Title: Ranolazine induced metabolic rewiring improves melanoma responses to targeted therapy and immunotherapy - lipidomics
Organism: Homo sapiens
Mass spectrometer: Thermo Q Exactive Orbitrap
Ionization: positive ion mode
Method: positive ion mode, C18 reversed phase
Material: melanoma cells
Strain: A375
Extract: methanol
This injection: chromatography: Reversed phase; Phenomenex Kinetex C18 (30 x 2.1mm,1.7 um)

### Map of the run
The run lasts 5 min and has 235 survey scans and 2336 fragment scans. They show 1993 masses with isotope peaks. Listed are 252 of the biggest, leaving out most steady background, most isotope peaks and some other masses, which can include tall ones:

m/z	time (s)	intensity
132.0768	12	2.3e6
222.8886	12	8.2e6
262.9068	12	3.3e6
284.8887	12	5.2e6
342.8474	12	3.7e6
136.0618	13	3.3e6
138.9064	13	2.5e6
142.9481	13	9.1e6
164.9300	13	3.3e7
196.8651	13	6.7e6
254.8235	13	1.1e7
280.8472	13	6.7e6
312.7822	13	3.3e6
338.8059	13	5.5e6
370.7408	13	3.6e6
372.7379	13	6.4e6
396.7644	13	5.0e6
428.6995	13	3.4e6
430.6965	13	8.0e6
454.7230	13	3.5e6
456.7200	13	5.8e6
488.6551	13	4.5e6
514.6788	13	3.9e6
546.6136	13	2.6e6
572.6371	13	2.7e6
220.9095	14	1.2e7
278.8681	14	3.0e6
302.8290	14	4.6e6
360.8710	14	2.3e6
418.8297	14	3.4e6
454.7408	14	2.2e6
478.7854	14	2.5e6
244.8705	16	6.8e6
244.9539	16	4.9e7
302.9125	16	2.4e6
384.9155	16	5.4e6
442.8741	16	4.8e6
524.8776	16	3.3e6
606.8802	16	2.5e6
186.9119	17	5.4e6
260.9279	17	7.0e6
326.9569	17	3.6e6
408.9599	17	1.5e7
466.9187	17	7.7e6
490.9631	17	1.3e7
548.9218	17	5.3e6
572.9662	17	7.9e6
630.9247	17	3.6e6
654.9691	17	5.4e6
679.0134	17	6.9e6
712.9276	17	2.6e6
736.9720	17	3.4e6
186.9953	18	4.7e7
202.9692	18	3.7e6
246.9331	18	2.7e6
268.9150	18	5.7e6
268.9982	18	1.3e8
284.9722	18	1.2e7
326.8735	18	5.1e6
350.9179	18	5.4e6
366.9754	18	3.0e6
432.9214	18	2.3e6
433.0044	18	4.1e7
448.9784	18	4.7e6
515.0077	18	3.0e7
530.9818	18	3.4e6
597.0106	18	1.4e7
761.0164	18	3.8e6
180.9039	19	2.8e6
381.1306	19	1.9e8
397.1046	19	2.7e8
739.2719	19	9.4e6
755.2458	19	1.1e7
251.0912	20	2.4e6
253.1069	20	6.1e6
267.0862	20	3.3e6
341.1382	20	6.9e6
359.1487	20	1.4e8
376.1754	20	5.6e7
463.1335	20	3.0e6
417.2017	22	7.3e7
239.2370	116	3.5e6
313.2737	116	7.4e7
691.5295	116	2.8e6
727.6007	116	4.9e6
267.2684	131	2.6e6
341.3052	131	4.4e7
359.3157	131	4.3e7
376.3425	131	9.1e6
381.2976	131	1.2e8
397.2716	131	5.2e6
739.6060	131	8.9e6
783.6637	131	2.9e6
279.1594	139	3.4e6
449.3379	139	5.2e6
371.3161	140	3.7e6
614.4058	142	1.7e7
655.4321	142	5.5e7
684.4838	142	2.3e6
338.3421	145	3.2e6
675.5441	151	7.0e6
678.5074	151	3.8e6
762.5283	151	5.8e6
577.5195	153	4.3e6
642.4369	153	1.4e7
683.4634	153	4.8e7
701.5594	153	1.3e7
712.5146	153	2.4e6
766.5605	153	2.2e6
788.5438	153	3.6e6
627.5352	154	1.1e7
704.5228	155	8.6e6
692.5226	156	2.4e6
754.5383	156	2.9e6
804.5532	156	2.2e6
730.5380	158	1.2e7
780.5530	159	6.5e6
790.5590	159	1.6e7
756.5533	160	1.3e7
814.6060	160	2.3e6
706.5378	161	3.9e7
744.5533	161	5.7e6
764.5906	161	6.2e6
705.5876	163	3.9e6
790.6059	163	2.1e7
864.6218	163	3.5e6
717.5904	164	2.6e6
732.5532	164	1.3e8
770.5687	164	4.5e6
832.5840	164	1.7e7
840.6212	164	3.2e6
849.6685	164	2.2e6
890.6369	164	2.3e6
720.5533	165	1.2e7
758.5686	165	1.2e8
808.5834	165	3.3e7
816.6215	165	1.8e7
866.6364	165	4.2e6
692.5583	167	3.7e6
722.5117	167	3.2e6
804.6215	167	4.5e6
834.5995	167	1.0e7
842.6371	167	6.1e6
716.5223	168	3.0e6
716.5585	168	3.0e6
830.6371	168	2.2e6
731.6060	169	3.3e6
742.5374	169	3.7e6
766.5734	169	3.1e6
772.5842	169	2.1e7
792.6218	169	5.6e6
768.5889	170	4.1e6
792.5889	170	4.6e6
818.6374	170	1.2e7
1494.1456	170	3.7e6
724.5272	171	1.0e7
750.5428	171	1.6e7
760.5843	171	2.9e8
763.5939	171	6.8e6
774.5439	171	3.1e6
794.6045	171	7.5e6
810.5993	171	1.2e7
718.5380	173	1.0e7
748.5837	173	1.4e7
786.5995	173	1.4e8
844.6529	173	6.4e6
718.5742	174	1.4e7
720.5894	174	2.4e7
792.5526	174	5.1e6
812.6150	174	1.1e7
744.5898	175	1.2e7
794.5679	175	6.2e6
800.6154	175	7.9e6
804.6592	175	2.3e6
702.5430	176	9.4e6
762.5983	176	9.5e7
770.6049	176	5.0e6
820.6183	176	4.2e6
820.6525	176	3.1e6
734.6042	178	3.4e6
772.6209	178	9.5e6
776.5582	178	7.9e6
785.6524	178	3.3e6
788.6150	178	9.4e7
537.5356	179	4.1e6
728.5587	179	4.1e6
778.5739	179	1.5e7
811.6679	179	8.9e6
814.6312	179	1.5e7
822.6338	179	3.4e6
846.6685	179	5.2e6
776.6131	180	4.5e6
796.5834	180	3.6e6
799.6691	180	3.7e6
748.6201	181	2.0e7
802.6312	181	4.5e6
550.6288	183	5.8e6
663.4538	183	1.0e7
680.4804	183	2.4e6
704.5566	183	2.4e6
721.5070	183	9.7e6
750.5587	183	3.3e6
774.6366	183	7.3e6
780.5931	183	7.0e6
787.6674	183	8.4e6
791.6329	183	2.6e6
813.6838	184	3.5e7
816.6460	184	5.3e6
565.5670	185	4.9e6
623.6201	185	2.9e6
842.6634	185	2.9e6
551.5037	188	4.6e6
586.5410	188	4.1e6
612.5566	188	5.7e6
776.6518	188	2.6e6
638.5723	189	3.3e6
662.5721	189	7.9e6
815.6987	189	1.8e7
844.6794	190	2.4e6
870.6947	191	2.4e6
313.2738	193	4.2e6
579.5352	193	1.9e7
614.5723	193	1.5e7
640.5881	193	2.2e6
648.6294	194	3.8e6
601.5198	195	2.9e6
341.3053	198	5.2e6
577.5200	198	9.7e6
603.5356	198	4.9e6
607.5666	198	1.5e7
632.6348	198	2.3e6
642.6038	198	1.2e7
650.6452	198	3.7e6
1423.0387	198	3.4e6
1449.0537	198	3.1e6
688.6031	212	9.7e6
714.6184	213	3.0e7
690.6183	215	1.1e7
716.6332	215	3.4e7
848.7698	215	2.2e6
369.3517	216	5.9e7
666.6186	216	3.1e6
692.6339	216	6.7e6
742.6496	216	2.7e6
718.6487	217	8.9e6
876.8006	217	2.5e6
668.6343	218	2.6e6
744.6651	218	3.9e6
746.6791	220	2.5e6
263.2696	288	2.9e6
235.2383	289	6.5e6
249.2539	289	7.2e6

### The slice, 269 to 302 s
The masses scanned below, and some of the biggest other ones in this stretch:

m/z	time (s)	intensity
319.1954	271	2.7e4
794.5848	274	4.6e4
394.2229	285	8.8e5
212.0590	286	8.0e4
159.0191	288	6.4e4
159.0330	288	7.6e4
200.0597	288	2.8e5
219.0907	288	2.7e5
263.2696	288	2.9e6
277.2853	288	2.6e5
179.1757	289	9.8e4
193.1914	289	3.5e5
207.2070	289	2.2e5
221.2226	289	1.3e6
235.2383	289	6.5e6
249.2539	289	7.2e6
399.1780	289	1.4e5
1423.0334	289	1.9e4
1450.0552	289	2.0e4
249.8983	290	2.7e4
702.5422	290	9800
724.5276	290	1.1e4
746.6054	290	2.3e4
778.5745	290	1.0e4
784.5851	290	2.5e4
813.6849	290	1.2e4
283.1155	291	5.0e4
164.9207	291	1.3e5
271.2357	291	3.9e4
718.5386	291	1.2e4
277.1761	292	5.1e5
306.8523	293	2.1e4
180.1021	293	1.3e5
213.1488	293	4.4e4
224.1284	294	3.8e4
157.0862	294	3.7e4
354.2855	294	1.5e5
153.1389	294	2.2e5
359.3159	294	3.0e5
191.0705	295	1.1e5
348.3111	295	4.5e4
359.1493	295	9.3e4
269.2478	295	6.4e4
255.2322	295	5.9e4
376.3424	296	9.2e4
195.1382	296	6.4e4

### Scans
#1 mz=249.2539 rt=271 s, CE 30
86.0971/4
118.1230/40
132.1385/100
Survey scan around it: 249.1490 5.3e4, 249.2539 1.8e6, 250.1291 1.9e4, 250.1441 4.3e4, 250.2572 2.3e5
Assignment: Small ions: 132.1385 C7H18NO+, 118.1230 C6H16NO+.

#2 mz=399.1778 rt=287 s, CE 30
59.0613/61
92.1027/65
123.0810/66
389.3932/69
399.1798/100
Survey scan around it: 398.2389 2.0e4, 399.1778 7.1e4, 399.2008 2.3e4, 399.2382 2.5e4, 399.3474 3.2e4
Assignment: Ion formula probably C21H28NaO6+. Another ion of the same compound would help confirm this. Some main peaks are unassigned, so the spectrum may be mixed. The spectrum may be mixed.

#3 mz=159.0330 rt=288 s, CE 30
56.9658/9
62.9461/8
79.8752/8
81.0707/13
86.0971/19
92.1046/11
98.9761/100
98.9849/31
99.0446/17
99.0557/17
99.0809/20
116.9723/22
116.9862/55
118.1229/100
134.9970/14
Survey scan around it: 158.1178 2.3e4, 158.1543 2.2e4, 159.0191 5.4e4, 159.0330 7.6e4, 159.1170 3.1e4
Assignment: Mass differences fit C3H6 to 116.9862. Small ions: 99.0557 C4H7N2O+. The spectrum may be mixed.

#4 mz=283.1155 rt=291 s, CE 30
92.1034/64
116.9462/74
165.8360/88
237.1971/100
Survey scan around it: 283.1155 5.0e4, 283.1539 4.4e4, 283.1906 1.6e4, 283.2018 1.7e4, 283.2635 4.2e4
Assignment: Ion formula probably C12H20NaO6+. Another ion of the same compound would help confirm this. Some main peaks are unassigned, so the spectrum may be mixed. The spectrum may be mixed.

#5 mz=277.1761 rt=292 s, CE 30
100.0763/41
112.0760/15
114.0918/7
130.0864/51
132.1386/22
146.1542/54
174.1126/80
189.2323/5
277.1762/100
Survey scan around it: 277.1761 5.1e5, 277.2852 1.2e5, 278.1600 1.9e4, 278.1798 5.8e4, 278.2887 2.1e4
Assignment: Ion C12H25N2O5+, likely [M+H]+ of C12H24N2O5; structure open. Confidence 0.75.
Peak formulas, by exact mass:
  100.0763 C5H10NO+
  112.0760 C6H10NO+
  114.0918 C6H12NO+
  130.0864 C6H12NO2+
  132.1386 C7H18NO+
  146.1542 C8H20NO+
  174.1126 C8H16NO3+
  277.1762 C12H25N2O5+ precursor

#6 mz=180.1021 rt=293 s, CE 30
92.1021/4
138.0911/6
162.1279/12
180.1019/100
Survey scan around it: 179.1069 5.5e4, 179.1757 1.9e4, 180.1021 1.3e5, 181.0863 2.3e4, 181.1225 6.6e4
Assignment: The ion is C10H14NO2+. This scan alone may not settle the call.

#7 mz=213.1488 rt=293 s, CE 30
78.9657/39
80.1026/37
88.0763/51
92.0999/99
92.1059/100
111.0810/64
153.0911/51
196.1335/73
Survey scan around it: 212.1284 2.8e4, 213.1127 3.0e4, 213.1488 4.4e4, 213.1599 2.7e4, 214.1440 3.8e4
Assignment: Ion formula probably C12H21O3+. This scan alone may not settle the call. Some main peaks are unassigned, so the spectrum may be mixed. The spectrum may be mixed.

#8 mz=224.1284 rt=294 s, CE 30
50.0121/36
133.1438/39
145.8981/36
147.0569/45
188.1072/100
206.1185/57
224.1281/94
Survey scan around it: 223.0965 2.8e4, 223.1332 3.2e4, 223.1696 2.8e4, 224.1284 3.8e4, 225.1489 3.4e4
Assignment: Ion formula probably C12H18NO3+. Confidence 0.89.
Peak formulas, by exact mass:
  188.1072 C12H14NO+ (2 H2O lost)
  206.1185 C12H16NO2+ (H2O lost)
  224.1281 C12H18NO3+ precursor

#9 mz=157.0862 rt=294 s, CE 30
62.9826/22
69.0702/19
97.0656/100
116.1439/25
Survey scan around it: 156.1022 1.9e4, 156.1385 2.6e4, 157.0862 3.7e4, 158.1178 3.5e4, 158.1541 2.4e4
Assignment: Ion formula probably C8H13O3+. Confidence 0.89. The spectrum may be mixed.
Peak formulas, by exact mass:
  69.0702 C5H9+ (C3H4O3 lost)
  97.0656 C6H9O+ (C2H4O2 lost)
Ranked candidates for C8H12O3 [M+H]+:
  2-butyl-1,3-dioxole-2-carbaldehyde, CCCCC1(C=O)OC=CO1, p=8%
  [(E)-5-oxohex-2-en-2-yl] acetate, CC(=O)CC=C(C)OC(C)=O, p=3%
  none of these, p=89%

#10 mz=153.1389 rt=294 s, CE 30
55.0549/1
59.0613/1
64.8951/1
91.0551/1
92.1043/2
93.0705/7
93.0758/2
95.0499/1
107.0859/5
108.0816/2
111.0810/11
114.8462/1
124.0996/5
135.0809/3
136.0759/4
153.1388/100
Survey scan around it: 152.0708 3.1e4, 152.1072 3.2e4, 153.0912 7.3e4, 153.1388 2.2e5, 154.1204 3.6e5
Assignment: Ion formula probably C9H17N2+.

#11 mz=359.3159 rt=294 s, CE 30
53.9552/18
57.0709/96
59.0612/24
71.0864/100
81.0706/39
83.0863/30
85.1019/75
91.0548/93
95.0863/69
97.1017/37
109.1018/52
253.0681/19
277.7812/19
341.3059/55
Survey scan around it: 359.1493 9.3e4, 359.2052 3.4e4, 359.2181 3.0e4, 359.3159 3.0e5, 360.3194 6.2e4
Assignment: Likely the lipid MG 18:0 (C21H42O4, [M+H]+). Confidence 0.74.
Peak formulas, by exact mass:
  57.0709 C4H9+
  71.0864 C5H11+
  81.0706 C6H9+
  83.0863 C6H11+
  85.1019 C6H13+
  91.0548 C7H7+
  95.0863 C7H11+
  97.1017 C7H13+
  109.1018 C8H13+
  341.3059 C21H41O3+ (H2O lost)

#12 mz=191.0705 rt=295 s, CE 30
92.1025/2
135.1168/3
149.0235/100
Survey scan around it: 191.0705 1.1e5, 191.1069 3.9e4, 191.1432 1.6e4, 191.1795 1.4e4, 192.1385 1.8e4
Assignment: Ion formula probably C11H11O3+. Confidence 0.61.
Peak formulas, by exact mass:
  149.0235 C8H5O3+ (C3H6 lost)
Ranked candidates for C11H12O4 [M+H-H2O]+:
  2-propoxycarbonylbenzoic acid, CCCOC(=O)c1ccccc1C(=O)O, p=14%
  none of these, p=86%

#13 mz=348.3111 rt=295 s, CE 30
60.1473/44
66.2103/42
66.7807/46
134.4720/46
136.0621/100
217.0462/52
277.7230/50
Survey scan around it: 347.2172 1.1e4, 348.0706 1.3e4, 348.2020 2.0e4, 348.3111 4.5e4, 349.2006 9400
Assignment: Ion formula probably C19H42NO4+. Another ion of the same compound would help confirm this. Some main peaks are unassigned, so the spectrum may be mixed. The spectrum may be mixed.

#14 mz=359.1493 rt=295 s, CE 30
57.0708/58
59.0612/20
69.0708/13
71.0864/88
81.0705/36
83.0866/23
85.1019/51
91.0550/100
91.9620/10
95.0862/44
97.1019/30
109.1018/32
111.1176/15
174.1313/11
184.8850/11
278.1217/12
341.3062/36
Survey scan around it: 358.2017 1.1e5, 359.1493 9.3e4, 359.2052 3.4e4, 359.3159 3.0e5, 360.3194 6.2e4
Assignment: Ion formula probably C20H23O6+. Another ion of the same compound would help confirm this. Confidence 0.77. The spectrum may be mixed.
Peak formulas, by exact mass:
  57.0708 C4H9+
  69.0708 C5H9+
  71.0864 C5H11+
  81.0705 C6H9+
  83.0866 C6H11+
  85.1019 C6H13+
  91.0550 C7H7+
  95.0862 C7H11+
  97.1019 C7H13+
  109.1018 C8H13+
  111.1176 C8H15+

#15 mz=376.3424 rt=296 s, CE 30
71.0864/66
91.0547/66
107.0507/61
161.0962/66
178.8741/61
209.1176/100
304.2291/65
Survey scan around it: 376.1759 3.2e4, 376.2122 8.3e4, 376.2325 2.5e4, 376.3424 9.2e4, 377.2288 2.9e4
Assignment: The ion is C21H46NO4+. This scan alone may not settle the call. The spectrum may be mixed.

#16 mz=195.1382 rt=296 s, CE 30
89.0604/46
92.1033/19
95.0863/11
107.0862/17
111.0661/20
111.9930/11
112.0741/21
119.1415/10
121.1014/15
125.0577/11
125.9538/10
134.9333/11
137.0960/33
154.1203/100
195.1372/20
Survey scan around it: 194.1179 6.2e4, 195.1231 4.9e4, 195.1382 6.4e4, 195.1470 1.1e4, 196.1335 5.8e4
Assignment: Ion formula probably C12H19O2+. Some main peaks are unassigned, so the spectrum may be mixed. The spectrum may be mixed.

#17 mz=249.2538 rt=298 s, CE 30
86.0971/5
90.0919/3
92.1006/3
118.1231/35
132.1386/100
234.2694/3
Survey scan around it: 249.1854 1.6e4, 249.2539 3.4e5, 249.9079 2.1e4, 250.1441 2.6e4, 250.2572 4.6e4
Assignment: Small ions: 132.1386 C7H18NO+, 118.1231 C6H16NO+.

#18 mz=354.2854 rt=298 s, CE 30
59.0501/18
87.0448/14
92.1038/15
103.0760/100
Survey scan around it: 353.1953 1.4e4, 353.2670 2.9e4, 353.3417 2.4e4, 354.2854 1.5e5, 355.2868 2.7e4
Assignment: Ion formula probably C17H40NO6+. Confidence 0.69. Class: Organooxygen compounds. This scan alone may not settle the call.
Peak formulas, by exact mass:
  59.0501 C3H7O+
  87.0448 C4H7O2+
  103.0760 C5H11O2+
Ranked candidates for C17H36O6 [M+NH4]+:
  CCCCCCOCCOCCOCCOCCOCCOC, p=14%
  none of these, p=86%

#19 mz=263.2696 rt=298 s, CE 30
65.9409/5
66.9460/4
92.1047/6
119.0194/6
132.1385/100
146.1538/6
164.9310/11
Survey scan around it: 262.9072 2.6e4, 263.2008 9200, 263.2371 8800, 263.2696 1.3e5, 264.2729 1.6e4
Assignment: Ion C14H35N2O2+, likely [2M+H]+ of C7H17NO; structure open. Confidence 0.72. Class: Organonitrogen compounds. Another ion of the same compound would help confirm this.
Peak formulas, by exact mass:
  132.1385 C7H18NO+
  146.1538 C8H20NO+

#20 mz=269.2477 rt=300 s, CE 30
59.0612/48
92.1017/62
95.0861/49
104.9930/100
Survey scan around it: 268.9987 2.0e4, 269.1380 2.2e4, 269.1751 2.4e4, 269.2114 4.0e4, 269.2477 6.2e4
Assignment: The ion is C17H33O2+. This scan alone may not settle the call. Some main peaks are unassigned, so the spectrum may be mixed. The spectrum may be mixed.

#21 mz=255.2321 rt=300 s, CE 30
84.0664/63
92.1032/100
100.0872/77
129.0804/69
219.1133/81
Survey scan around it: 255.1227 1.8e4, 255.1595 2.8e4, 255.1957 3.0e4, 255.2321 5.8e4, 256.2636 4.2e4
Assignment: Ion formula probably C16H31O2+. Some main peaks are unassigned, so the spectrum may be mixed. The spectrum may be mixed.

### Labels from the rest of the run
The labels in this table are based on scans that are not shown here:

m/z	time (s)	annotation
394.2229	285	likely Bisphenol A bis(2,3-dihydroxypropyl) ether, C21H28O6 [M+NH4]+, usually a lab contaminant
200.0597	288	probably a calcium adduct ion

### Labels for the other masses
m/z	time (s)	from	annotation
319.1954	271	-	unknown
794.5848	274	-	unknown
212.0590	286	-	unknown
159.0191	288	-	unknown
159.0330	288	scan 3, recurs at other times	unknown (perhaps background, or a peak's tail)
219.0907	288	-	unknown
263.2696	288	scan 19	probably C7H17NO [2M+H]+
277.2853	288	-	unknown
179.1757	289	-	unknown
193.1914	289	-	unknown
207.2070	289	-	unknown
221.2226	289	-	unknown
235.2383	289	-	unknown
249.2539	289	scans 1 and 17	unknown
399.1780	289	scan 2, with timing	probably [M+Na]+ of the molecule that gives 394.2229 (likely Bisphenol A bis(2,3-dihydroxypropyl) ether), usually a lab contaminant
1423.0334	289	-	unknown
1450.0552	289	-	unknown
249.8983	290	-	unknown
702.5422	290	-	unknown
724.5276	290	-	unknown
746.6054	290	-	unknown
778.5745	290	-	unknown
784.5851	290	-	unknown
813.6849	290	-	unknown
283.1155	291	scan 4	tentatively C12H20NaO6+ (the spectrum may be mixed)
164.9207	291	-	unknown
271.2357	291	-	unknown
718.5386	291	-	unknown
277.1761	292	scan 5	probably C12H24N2O5 [M+H]+
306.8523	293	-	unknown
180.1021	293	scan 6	probably C10H14NO2+
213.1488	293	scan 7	tentatively C12H21O3+ (the spectrum may be mixed)
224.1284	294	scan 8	tentatively C12H18NO3+
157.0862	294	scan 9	tentatively C8H13O3+ (the spectrum may be mixed)
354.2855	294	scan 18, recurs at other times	tentatively C17H40NO6+ (perhaps background, or a peak's tail)
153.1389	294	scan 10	tentatively C9H17N2+
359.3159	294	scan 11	likely MG 18:0, C21H42O4 [M+H]+
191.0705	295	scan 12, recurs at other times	tentatively C11H11O3+ (perhaps background, or a peak's tail)
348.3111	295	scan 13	tentatively C19H42NO4+ (the spectrum may be mixed)
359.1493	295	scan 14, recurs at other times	tentatively C20H23O6+ (the spectrum may be mixed) (perhaps background, or a peak's tail)
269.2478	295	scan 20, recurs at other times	probably C17H33O2+ (the spectrum may be mixed) (perhaps background, or a peak's tail)
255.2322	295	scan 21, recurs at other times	tentatively C16H31O2+ (the spectrum may be mixed) (perhaps background, or a peak's tail)
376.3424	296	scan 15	probably C21H46NO4+ (the spectrum may be mixed)
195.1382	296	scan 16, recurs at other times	tentatively C12H19O2+ (the spectrum may be mixed) (perhaps background, or a peak's tail)

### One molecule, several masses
- At 285 s, 2 masses probably come from one molecule, likely Bisphenol A bis(2,3-dihydroxypropyl) ether (C21H28O6), usually a lab contaminant: 394.2229 [M+NH4]+ and 399.1780 [M+Na]+.